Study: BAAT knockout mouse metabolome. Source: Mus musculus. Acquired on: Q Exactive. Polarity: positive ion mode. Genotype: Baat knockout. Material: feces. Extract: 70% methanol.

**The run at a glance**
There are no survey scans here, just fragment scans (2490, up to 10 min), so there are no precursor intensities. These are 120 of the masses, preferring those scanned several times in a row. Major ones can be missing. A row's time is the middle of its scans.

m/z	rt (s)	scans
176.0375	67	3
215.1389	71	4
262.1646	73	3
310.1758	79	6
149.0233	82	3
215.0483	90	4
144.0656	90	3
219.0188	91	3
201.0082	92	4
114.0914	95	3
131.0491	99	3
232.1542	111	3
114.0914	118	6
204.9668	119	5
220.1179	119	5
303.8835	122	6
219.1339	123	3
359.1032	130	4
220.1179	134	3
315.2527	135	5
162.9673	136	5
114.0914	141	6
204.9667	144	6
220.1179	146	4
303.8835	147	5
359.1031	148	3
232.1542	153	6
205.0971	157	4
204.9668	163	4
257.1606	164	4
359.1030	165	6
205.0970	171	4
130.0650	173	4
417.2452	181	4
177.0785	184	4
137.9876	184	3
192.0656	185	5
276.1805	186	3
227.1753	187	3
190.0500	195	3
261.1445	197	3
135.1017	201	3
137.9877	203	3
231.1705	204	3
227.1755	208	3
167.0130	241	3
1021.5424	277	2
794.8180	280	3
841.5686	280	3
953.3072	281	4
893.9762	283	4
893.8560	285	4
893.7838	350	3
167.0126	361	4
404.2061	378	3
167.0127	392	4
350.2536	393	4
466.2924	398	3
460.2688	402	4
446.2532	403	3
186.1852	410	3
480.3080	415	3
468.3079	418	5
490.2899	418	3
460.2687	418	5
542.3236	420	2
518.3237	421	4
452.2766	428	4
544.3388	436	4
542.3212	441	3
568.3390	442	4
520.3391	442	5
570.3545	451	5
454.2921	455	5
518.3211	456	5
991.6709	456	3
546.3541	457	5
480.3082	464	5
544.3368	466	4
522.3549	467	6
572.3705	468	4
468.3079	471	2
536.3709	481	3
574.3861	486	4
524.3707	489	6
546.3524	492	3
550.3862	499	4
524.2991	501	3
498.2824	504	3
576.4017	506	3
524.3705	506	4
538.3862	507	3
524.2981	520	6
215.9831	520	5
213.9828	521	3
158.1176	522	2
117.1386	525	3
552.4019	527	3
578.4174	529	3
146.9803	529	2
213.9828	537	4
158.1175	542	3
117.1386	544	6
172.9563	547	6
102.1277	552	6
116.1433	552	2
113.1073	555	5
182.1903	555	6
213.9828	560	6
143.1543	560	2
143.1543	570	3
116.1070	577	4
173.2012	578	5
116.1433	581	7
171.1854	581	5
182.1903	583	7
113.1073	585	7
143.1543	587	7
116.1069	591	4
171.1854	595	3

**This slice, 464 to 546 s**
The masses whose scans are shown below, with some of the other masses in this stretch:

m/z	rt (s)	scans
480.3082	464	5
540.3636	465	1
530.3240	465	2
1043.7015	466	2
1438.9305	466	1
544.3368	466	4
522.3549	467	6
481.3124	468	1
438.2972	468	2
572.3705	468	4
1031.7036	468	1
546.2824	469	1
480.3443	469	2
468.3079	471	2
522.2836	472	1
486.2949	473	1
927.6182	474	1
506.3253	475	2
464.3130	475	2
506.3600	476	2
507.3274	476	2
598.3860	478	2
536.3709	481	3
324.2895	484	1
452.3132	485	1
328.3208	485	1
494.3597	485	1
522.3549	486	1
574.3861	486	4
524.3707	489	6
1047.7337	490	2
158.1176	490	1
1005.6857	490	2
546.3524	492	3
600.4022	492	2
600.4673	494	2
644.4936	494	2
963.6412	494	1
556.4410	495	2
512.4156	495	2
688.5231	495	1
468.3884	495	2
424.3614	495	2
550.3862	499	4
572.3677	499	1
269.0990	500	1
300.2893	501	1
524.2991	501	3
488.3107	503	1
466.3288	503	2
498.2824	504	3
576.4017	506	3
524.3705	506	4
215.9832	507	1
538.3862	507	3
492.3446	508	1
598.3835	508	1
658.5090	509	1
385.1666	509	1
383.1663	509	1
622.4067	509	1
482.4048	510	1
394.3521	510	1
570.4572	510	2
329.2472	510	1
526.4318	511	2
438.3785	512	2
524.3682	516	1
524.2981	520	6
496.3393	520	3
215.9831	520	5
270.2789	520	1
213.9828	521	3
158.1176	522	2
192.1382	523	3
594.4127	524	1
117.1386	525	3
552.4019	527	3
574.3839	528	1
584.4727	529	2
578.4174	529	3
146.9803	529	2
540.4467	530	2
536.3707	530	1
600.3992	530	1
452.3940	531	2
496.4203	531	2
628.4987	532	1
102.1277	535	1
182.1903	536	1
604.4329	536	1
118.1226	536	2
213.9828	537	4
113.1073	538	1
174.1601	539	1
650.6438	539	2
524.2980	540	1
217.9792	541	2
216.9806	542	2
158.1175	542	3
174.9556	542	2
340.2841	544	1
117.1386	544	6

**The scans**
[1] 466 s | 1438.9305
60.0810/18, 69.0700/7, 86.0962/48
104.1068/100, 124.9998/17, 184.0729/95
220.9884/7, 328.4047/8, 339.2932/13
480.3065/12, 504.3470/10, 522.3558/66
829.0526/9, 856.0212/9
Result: Small ions: 104.1068 C5H14NO+, 86.0962 C5H12N+, 69.0700 C5H9+, 60.0810 C3H10N+. No formula scored well. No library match.

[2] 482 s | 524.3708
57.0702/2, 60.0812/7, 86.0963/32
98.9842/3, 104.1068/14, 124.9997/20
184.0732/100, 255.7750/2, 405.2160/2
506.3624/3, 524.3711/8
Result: LPC 18:0, C26H54NO7P, [M+H]+; lysophosphatidylcholine by its class-specific fragments.

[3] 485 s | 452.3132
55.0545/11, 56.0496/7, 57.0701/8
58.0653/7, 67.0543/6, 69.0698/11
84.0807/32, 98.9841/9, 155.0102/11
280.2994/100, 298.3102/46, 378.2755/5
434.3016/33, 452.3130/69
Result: Fragment formulas: 434.3016 C22H45NO5P+, 298.3102 C19H40NO+, 280.2994 C19H38N+, 84.0807 C5H10N+. Lipid LPE O-17:1 (C22H46NO6P, [M+H]+); chains and positions are not fixed.

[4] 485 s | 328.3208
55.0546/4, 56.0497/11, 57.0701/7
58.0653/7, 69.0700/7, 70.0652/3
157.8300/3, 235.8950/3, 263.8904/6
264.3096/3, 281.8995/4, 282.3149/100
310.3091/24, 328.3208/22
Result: C20H42NO2+; most likely C20H41NO2 as [M+H]+. No structure assigned.

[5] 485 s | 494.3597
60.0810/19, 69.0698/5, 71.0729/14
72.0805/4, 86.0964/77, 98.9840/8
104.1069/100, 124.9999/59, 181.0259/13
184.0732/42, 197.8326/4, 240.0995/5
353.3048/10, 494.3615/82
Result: Fragments: 184.0732 C5H15NO4P+, 124.9999 C2H6O4P+, 104.1069 C5H14NO+, 86.0964 C5H12N+. Lipid LPC O-17:1 (C25H52NO6P, [M+H]+); chains and positions are not fixed.

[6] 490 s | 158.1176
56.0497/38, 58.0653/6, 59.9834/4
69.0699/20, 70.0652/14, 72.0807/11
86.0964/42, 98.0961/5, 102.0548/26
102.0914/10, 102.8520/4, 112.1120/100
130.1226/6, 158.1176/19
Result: C8H16NO2+; most likely C8H15NO2 as [M+H]+. No structure assigned.
Chance of each structure for C8H15NO2 [M+H]+:
  0.13 2-(ethenylamino)-4-methylpentanoic acid, C=CNC(CC(C)C)C(=O)O
  0.04 2-methyl-4-(2-methylpropyl)-1,3-oxazolidin-5-one, CC(C)CC1NC(C)OC1=O
  0.83 other

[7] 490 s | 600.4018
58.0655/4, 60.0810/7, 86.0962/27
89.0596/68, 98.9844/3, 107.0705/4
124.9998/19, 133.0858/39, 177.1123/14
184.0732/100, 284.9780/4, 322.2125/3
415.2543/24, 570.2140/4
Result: A weak lead: LPC 24:4, C32H58NO7P, [M+H]+. A better scan would help confirm this.

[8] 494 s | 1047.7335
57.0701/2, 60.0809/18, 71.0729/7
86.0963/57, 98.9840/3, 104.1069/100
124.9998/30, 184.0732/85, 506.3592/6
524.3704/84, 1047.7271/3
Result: Appears at about the same time as scan 2, and the two masses fit one molecule, C26H54NO7P, as [M+H]+ there and [2M+H]+ here. That would make the ion C52H109N2O14P2+.

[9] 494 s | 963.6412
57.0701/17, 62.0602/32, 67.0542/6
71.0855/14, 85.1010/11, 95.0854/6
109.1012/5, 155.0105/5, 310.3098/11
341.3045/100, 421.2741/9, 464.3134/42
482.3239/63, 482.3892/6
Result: Peaks explained: 482.3239 C23H49NO7P+, 341.3045 C21H41O3+. Ion formula C46H97N2O14P2+; adduct and structure open. Likely class: Glycerophospholipids.

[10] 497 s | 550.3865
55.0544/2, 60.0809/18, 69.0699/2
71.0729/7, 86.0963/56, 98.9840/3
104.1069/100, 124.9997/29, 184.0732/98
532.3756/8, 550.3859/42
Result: Lipid: LPC 20:1 (C28H56NO7P, [M+H]+).

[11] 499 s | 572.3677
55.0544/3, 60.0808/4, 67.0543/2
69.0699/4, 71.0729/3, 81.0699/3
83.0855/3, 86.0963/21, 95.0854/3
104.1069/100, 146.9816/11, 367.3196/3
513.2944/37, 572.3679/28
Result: Comes out with scan 10, and together they fit one molecule, C28H56NO7P, as [M+H]+ there and [M+Na]+ here. That would make the ion C28H56NNaO7P+.

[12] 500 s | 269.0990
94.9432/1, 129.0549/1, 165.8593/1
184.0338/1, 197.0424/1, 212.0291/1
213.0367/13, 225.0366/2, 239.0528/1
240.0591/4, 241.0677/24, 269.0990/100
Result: Peaks explained: 241.0677 C15H13OS+, 213.0367 C13H9OS+. Best structure, with high confidence: 2,4-Diethyl-thioxanthen-9-one, CCc1cc(CC)c2sc3ccccc3c(=O)c2c1 (C17H16OS, [M+H]+). Likely class: Benzothiophenes.
Chance of each structure for C17H16OS [M+H]+:
  0.95 2,4-Diethyl-thioxanthen-9-one, CCc1cc(CC)c2sc3ccccc3c(=O)c2c1
  0.05 other

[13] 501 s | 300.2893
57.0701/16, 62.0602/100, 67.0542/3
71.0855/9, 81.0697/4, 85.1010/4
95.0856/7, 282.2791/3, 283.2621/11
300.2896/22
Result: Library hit: Palmitoylethanolamide; C18H37NO2; [M+H]+; C(CCCCCCCCCC)CCCCC(=O)NCCO. The spectrum does not place double bonds or branches. Belongs to Organic acids and derivatives > Carboximidic acids and derivatives.

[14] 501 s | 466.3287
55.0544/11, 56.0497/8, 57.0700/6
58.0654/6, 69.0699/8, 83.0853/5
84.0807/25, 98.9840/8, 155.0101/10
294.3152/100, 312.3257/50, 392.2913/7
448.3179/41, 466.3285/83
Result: C23H49NO6P+; most likely C23H48NO6P as [M+H]+. No structure assigned. Likely class: Glycerophospholipids.

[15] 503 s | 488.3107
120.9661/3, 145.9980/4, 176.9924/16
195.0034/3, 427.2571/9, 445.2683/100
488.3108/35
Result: Appears at about the same time as scan 14, and the two masses fit one molecule, C23H48NO6P, as [M+H]+ there and [M+Na]+ here. Likely the lipid LPE O-18:1 (C23H48NO6P, [M+Na]+).

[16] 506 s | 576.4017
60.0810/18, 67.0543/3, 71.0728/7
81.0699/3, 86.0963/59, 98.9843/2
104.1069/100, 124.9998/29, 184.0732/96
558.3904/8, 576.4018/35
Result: Fragments are those of a lysophosphatidylcholine. Mass fits LPC 22:2, C30H58NO7P, as [M+H]+.

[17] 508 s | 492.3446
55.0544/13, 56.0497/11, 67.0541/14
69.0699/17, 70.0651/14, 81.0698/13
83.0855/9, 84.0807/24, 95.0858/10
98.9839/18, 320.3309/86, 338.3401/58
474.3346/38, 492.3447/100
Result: Lipid LPE O-20:2 (C25H50NO6P, [M+H]+); chains and positions are not fixed.

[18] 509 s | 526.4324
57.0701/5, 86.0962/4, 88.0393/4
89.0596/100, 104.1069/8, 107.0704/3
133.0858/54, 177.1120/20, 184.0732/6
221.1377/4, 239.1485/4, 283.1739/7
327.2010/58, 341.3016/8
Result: Assigned product ions: 327.2010 C14H31O8+, 283.1739 C12H27O7+. C27H60NO8+; most likely C27H56O8 as [M+NH4]+. No structure assigned. Likely class: Organooxygen compounds.
Chance of each structure for C27H56O8 [M+NH4]+:
  0.19 CCCCCCCCCCCCCOCCOCCOCCOCCOCCOCCOCCO
  0.10 CCCCCCCCCCCC(C)OCCOCCOCCOCCOCCOCCOCCO (in silico)
  0.71 other

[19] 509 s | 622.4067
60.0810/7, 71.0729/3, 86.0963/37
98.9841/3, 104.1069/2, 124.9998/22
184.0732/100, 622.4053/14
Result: C31H61NO9P+; most likely C31H61NO9P as [M]+. No structure assigned. Likely class: Glycerophospholipids.

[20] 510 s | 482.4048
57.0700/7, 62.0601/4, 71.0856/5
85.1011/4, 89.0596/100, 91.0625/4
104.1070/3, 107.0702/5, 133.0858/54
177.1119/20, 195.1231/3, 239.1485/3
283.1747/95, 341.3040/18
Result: C25H56NO7+; most likely C25H52O7 as [M+NH4]+. No structure assigned. Likely class: Organooxygen compounds.
Chance of each structure for C25H52O7 [M+NH4]+:
  0.28 CCCCCCCCCCCCCOCCOCCOCCOCCOCCOCCO
  0.06 CCCCCCCCCCCC(C)OCCOCCOCCOCCOCCOCCO (in silico)
  0.66 other

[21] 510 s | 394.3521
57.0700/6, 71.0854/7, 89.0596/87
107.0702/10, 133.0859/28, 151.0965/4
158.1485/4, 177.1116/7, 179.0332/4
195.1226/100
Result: C21H48NO5+; most likely C21H44O5 as [M+NH4]+. No structure assigned. Likely class: Organooxygen compounds.
Chance of each structure for C21H44O5 [M+NH4]+:
  0.13 2-[2-[2-(2-tridecoxyethoxy)ethoxy]ethoxy]ethanol, CCCCCCCCCCCCCOCCOCCOCCOCCO
  0.06 2-[2-[2-(2-tridecan-7-yloxyethoxy)ethoxy]ethoxy]ethanol, CCCCCCC(CCCCCC)OCCOCCOCCOCCO
  0.04 CCCCCCCCCCCC(C)OCCOCCOCCOCCO (in silico)
  0.77 other

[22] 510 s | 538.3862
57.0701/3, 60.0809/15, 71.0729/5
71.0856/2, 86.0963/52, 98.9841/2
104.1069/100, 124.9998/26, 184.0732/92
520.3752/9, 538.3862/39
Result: Fragments are those of a lysophosphatidylcholine. Mass fits LPC 19:0, C27H56NO7P, as [M+H]+.

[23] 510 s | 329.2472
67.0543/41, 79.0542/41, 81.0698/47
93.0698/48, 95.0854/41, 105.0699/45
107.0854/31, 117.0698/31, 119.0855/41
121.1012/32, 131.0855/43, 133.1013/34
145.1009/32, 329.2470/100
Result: Fragments: 105.0699 C8H9+, 93.0698 C7H9+, 81.0698 C6H9+. Ion formula C22H33O2+; adduct and structure open. Likely class: Fatty Acyls. May be an in-source fragment.

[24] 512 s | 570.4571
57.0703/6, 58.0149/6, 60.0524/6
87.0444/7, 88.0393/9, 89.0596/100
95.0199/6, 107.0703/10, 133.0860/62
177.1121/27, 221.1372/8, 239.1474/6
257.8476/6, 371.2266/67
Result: Peaks explained: 371.2266 C16H35O9+, 133.0860 C6H13O3+, 89.0596 C4H9O2+. C29H64NO9+; most likely C29H60O9 as [M+NH4]+. No structure assigned. Likely class: Organooxygen compounds.
Chance of each structure for C29H60O9 [M+NH4]+:
  0.26 CCCCCCCCCCCC(C)OCCOCCOCCOCCOCCOCCOCCOCCO
  0.14 CCCCCCCCCCCCCOCCOCCOCCOCCOCCOCCOCCOCCO
  0.04 CCCCCCCCCCC(CC)OCCOCCOCCOCCOCCOCCOCCOCCO (in silico)
  0.03 CCCCCCC(CCCCCC)OCCOCCOCCOCCOCCOCCOCCOCCO (in silico)
  0.53 other

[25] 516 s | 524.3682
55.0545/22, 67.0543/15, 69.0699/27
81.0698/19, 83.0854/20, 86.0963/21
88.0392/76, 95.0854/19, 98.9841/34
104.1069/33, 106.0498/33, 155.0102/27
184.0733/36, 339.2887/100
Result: Fragments: 339.2887 C21H39O3+, 184.0733 C5H15NO4P+, 106.0498 C3H8NO3+, 104.1069 C5H14NO+, 98.9841 H4O4P+, 88.0392 C3H6NO2+. Fragments are those of a lysophosphatidylcholine. Mass fits LPC 18:0, C26H54NO7P, as [M+H]+.

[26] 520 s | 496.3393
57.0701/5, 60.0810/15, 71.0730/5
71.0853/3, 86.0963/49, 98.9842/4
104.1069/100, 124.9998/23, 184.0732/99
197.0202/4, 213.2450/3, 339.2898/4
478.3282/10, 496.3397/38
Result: Fragments: 184.0732 C5H15NO4P+, 124.9998 C2H6O4P+, 104.1069 C5H14NO+, 86.0963 C5H12N+. Fragments are those of a lysophosphatidylcholine. Mass fits LPC 16:0, C24H50NO7P, as [M+H]+.

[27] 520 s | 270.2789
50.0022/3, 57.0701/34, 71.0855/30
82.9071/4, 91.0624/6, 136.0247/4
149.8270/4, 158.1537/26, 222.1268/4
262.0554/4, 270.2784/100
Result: Peaks explained: 71.0855 C5H11+, 57.0701 C4H9+. C17H36NO+; most likely C17H35NO as [M+H]+. No structure assigned.
Chance of each structure for C17H35NO [M+H]+:
  0.28 N,N-bis(2-ethylhexyl)formamide, CCCCC(CC)CN(C=O)CC(CC)CCCC
  0.06 N,N-dioctylformamide, CCCCCCCCN(C=O)CCCCCCCC
  0.04 N-octylnonanamide, CCCCCCCCNC(=O)CCCCCCCC
  0.62 other

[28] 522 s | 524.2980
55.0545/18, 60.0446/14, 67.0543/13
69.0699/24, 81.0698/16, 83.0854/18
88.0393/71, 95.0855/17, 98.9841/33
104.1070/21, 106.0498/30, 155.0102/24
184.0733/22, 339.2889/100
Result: Lipid LPS 18:1 (C24H46NO9P, [M+H]+); chains and positions are not fixed.

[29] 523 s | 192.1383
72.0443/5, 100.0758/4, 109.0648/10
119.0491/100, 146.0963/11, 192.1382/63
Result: Best structure, with high confidence: DEET, CCN(CC)C(=O)c1cccc(C)c1 (C12H17NO, [M+H]+). Likely class: Benzene and substituted derivatives.
Chance of each structure for C12H17NO [M+H]+:
  0.95 DEET, CCN(CC)C(=O)c1cccc(C)c1
  0.05 other

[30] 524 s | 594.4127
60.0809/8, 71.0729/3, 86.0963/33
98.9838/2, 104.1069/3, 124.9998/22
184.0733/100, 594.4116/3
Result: Peaks explained: 184.0733 C5H15NO4P+, 124.9998 C2H6O4P+, 86.0963 C5H12N+, 60.0809 C3H10N+. C30H61NO8P+; most likely C30H60NO8P as [M+H]+. No structure assigned. Likely class: Glycerophospholipids.

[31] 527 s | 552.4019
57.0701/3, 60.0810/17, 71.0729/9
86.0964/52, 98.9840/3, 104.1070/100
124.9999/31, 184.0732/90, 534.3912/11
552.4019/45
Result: Level 3: LPC 20:0 | C28H58NO7P | [M+H]+.

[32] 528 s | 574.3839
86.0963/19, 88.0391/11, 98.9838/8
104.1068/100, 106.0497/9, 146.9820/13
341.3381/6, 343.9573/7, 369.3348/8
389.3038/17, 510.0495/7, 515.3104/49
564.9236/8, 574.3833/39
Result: Elutes with scan 31, and together they fit one molecule, C28H58NO7P, as [M+H]+ there and [M+Na]+ here. So this ion is probably C28H58NNaO7P+.

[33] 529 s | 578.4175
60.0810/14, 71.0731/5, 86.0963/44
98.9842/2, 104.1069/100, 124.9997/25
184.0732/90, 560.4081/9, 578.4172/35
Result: Assigned ions: 184.0732 C5H15NO4P+, 104.1069 C5H14NO+. LPC 22:1, C30H60NO7P, [M+H]+; lysophosphatidylcholine by its class-specific fragments.

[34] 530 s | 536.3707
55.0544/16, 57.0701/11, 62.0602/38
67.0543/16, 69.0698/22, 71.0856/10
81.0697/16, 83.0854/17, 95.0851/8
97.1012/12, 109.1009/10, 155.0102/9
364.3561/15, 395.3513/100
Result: Assigned ions: 395.3513 C25H47O3+, 83.0854 C6H11+, 81.0697 C6H9+, 69.0698 C5H9+, 62.0602 C2H8NO+, 55.0544 C4H7+. Level 3: LPE 22:1 | C27H54NO7P | [M+H]+.

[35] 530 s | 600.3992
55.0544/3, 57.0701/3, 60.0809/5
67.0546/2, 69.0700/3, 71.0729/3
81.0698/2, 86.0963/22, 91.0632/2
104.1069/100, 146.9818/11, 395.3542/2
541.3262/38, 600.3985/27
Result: Elutes with scan 33, and the two masses fit one molecule, C30H60NO7P, as [M+H]+ there and [M+Na]+ here. Peaks explained: 541.3262 C27H51NaO7P+, 104.1069 C5H14NO+, 86.0963 C5H12N+. Lipid LPC 22:1 (C30H60NO7P, [M+Na]+); chains and positions are not fixed.

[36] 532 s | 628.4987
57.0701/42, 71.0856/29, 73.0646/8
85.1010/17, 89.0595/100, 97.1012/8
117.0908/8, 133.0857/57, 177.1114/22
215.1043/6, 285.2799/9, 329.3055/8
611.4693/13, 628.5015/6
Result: Fragment formulas: 133.0857 C6H13O3+, 89.0595 C4H9O2+. Level 3: related to the [M+NH4]+ ion of Polidocanol, CCCCCCCCCCCCOCCOCCOCCOCCOCCOCCOCCOCCOCCO, with +C2H4 (+28.0313 Da). That gives C32H66O10 ([M+NH4]+). Likely change: C2H4 more (chain two carbons longer, or two methyls). The formula is firmer than the structure.

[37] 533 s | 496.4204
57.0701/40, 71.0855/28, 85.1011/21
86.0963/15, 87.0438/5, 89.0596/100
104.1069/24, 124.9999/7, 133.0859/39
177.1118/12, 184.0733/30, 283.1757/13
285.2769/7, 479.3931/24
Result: Assigned ions: 479.3931 C26H55O7+, 85.1011 C6H13+, 71.0855 C5H11+, 57.0701 C4H9+. Ion formula C26H58NO7+; adduct and structure open. Likely class: Organooxygen compounds.

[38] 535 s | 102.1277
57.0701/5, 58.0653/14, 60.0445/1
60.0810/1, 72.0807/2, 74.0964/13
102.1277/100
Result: Fragments: 74.0964 C4H12N+, 58.0653 C3H8N+. Ion formula C6H16N+; adduct and structure open. Likely class: Organonitrogen compounds.

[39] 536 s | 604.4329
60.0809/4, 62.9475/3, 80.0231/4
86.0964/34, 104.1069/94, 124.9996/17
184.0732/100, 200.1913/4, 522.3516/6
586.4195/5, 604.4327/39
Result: LPC 24:2, C32H62NO7P, [M+H]+; lysophosphatidylcholine by its class-specific fragments. Double-bond position and branching are not determined.

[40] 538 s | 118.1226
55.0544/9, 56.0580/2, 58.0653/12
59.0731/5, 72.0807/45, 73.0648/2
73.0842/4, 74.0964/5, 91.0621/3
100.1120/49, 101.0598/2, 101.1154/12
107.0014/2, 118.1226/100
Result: Assigned ions: 100.1120 C6H14N+, 74.0964 C4H12N+, 72.0807 C4H10N+, 58.0653 C3H8N+, 55.0544 C4H7+. C6H16NO+; most likely C6H15NO as [M+H]+. No structure assigned.
Chance of each structure for C6H15NO [M+H]+:
  0.38 N,N-Diethylethanolamine, CCN(CC)CCO
  0.07 3-(ethylamino)butan-2-ol, CCNC(C)C(C)O
  0.55 other

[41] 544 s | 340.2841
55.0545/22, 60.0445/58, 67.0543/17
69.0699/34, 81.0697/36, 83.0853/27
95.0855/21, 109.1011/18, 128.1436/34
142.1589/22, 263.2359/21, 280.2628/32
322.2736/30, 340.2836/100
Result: Ion formula C20H38NO3+; adduct and structure open.

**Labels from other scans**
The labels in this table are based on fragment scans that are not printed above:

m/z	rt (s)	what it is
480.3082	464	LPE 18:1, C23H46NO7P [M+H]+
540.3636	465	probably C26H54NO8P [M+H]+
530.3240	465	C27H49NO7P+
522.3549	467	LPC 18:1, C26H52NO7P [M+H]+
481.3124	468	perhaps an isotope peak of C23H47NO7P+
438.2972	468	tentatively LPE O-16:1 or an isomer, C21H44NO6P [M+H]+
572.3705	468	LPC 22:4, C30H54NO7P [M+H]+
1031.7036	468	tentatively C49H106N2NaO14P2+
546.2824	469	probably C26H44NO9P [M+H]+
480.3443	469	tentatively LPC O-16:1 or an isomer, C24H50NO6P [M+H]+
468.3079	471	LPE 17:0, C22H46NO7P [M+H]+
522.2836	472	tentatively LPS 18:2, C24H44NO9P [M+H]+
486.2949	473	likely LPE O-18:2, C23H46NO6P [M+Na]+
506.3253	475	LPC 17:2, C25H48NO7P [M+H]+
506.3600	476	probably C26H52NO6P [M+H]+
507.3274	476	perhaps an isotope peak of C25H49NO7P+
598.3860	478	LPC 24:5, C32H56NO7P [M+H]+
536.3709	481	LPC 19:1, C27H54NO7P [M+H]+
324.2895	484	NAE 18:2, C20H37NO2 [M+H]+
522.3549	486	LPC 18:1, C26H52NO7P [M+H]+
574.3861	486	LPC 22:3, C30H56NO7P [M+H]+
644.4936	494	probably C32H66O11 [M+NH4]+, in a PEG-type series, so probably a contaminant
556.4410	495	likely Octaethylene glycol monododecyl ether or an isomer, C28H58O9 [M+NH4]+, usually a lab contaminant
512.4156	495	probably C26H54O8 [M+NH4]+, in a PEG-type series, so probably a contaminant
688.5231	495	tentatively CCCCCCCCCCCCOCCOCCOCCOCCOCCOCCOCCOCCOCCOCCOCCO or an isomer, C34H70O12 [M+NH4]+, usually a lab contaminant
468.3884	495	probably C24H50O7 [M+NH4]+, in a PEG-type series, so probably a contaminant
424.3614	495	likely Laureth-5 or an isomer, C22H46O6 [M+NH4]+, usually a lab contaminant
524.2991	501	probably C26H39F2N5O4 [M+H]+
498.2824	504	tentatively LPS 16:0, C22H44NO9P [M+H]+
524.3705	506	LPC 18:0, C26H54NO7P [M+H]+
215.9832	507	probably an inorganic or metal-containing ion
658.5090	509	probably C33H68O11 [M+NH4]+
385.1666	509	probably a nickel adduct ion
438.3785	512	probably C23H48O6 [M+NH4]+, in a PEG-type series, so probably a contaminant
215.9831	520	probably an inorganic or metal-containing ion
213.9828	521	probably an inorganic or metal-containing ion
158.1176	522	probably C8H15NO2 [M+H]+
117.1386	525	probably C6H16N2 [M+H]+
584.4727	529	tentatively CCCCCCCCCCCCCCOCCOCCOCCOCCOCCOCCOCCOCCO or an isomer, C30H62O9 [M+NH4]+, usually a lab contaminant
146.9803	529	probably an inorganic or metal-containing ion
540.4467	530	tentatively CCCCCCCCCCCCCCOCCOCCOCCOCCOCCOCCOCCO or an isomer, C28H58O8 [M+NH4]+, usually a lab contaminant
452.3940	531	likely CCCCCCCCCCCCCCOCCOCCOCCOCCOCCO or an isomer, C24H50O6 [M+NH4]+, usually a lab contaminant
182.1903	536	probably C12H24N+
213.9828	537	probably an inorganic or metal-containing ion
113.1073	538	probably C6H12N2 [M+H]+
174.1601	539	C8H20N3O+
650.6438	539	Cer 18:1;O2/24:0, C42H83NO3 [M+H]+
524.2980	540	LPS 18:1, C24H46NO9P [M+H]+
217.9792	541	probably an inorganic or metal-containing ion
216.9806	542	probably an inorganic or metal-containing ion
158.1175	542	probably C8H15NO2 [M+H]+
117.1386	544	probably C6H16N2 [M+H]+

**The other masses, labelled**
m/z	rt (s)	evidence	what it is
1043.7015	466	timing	probably [2M+H]+ of the molecule that gives 522.3549 (LPC 18:1)
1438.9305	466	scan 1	no label
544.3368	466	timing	probably [M+Na]+ of the molecule that gives 522.3549 (LPC 18:1)
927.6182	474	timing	probably [2M+H]+ of the molecule that gives 486.2949 (likely LPE O-18:2)
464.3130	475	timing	probably [M+H]+ of the molecule that gives 486.2949 (likely LPE O-18:2)
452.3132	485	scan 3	LPE O-17:1, C22H46NO6P [M+H]+
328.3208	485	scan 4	probably C20H41NO2 [M+H]+
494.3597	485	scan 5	LPC O-17:1, C25H52NO6P [M+H]+
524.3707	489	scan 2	LPC 18:0, C26H54NO7P [M+H]+
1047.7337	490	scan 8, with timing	probably [2M+H]+ of the molecule that gives 524.3707 (LPC 18:0)
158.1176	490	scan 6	probably C8H15NO2 [M+H]+
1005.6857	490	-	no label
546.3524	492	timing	probably [M+Na]+ of the molecule that gives 524.3707 (LPC 18:0)
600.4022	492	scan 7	tentatively LPC 24:4, C32H58NO7P [M+H]+
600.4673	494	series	probably an ethoxylated polymer, in a series 44.026 Da apart in neutral mass
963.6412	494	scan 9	C46H97N2O14P2+
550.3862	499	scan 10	LPC 20:1, C28H56NO7P [M+H]+
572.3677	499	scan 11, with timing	probably [M+Na]+ of the molecule that gives 550.3862 (LPC 20:1)
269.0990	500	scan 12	2,4-Diethyl-thioxanthen-9-one, C17H16OS [M+H]+, usually a lab contaminant
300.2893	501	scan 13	putatively Palmitoylethanolamide or an isomer, C18H37NO2 [M+H]+
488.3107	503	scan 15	likely LPE O-18:1, C23H48NO6P [M+Na]+
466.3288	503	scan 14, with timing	probably [M+H]+ of the molecule that gives 488.3107 (likely LPE O-18:1)
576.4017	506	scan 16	LPC 22:2, C30H58NO7P [M+H]+
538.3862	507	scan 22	LPC 19:0, C27H56NO7P [M+H]+
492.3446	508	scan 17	LPE O-20:2, C25H50NO6P [M+H]+
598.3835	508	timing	probably [M+Na]+ of the molecule that gives 576.4017 (LPC 22:2)
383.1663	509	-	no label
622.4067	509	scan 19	probably C31H61NO9P [M]+
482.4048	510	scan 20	probably C25H52O7 [M+NH4]+, in a PEG-type series, so probably a contaminant
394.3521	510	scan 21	probably C21H44O5 [M+NH4]+, in a PEG-type series, so probably a contaminant
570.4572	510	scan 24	probably C29H60O9 [M+NH4]+, in a PEG-type series, so probably a contaminant
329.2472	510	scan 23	C22H33O2+
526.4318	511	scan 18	probably C27H56O8 [M+NH4]+, in a PEG-type series, so probably a contaminant
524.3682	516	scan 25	LPC 18:0, C26H54NO7P [M+H]+
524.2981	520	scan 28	LPS 18:1, C24H46NO9P [M+H]+
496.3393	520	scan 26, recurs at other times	LPC 16:0, C24H50NO7P [M+H]+ (perhaps background, or a peak's tail)
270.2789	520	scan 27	probably C17H35NO [M+H]+
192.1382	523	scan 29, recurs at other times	DEET, C12H17NO [M+H]+ (perhaps background, or a peak's tail)
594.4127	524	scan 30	probably C30H60NO8P [M+H]+
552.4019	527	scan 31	LPC 20:0, C28H58NO7P [M+H]+
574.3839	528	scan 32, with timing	probably [M+Na]+ of the molecule that gives 552.4019 (LPC 20:0)
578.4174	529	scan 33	LPC 22:1, C30H60NO7P [M+H]+
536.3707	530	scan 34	LPE 22:1, C27H54NO7P [M+H]+
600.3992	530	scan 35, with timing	probably [M+Na]+ of the molecule that gives 578.4174 (LPC 22:1)
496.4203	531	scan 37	C26H58NO7+, in a PEG-type series, so probably a contaminant
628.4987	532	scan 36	probably C32H66O10 [M+NH4]+, in a PEG-type series, so probably a contaminant
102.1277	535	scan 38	C6H16N+
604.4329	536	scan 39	LPC 24:2, C32H62NO7P [M+H]+
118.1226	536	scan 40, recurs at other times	probably C6H15NO [M+H]+ (perhaps background, or a peak's tail)
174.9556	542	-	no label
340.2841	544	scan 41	C20H38NO3+

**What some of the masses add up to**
- At 467 s, 3 masses probably come from one molecule, LPC 18:1 (C26H52NO7P): 522.3549 [M+H]+, 544.3368 [M+Na]+ and 1043.7015 [2M+H]+.
- At 473 s, 3 masses probably come from one molecule, likely LPE O-18:2 (C23H46NO6P): 486.2949 [M+Na]+, 464.3130 [M+H]+ and 927.6182 [2M+H]+.
- At 489 s, 3 masses probably come from one molecule, LPC 18:0 (C26H54NO7P): 524.3707 [M+H]+, 546.3524 [M+Na]+ and 1047.7337 [2M+H]+.
- At 499 s, 2 masses probably come from one molecule, LPC 20:1 (C28H56NO7P): 550.3862 [M+H]+ and 572.3677 [M+Na]+.
- At 503 s, 2 masses probably come from one molecule, likely LPE O-18:1 (C23H48NO6P): 488.3107 [M+Na]+ and 466.3288 [M+H]+.
- At 506 s, 2 masses probably come from one molecule, LPC 22:2 (C30H58NO7P): 576.4017 [M+H]+ and 598.3835 [M+Na]+.
- At 527 s, 2 masses probably come from one molecule, LPC 20:0 (C28H58NO7P): 552.4019 [M+H]+ and 574.3839 [M+Na]+.
- At 529 s, 2 masses probably come from one molecule, LPC 22:1 (C30H60NO7P): 578.4174 [M+H]+ and 600.3992 [M+Na]+.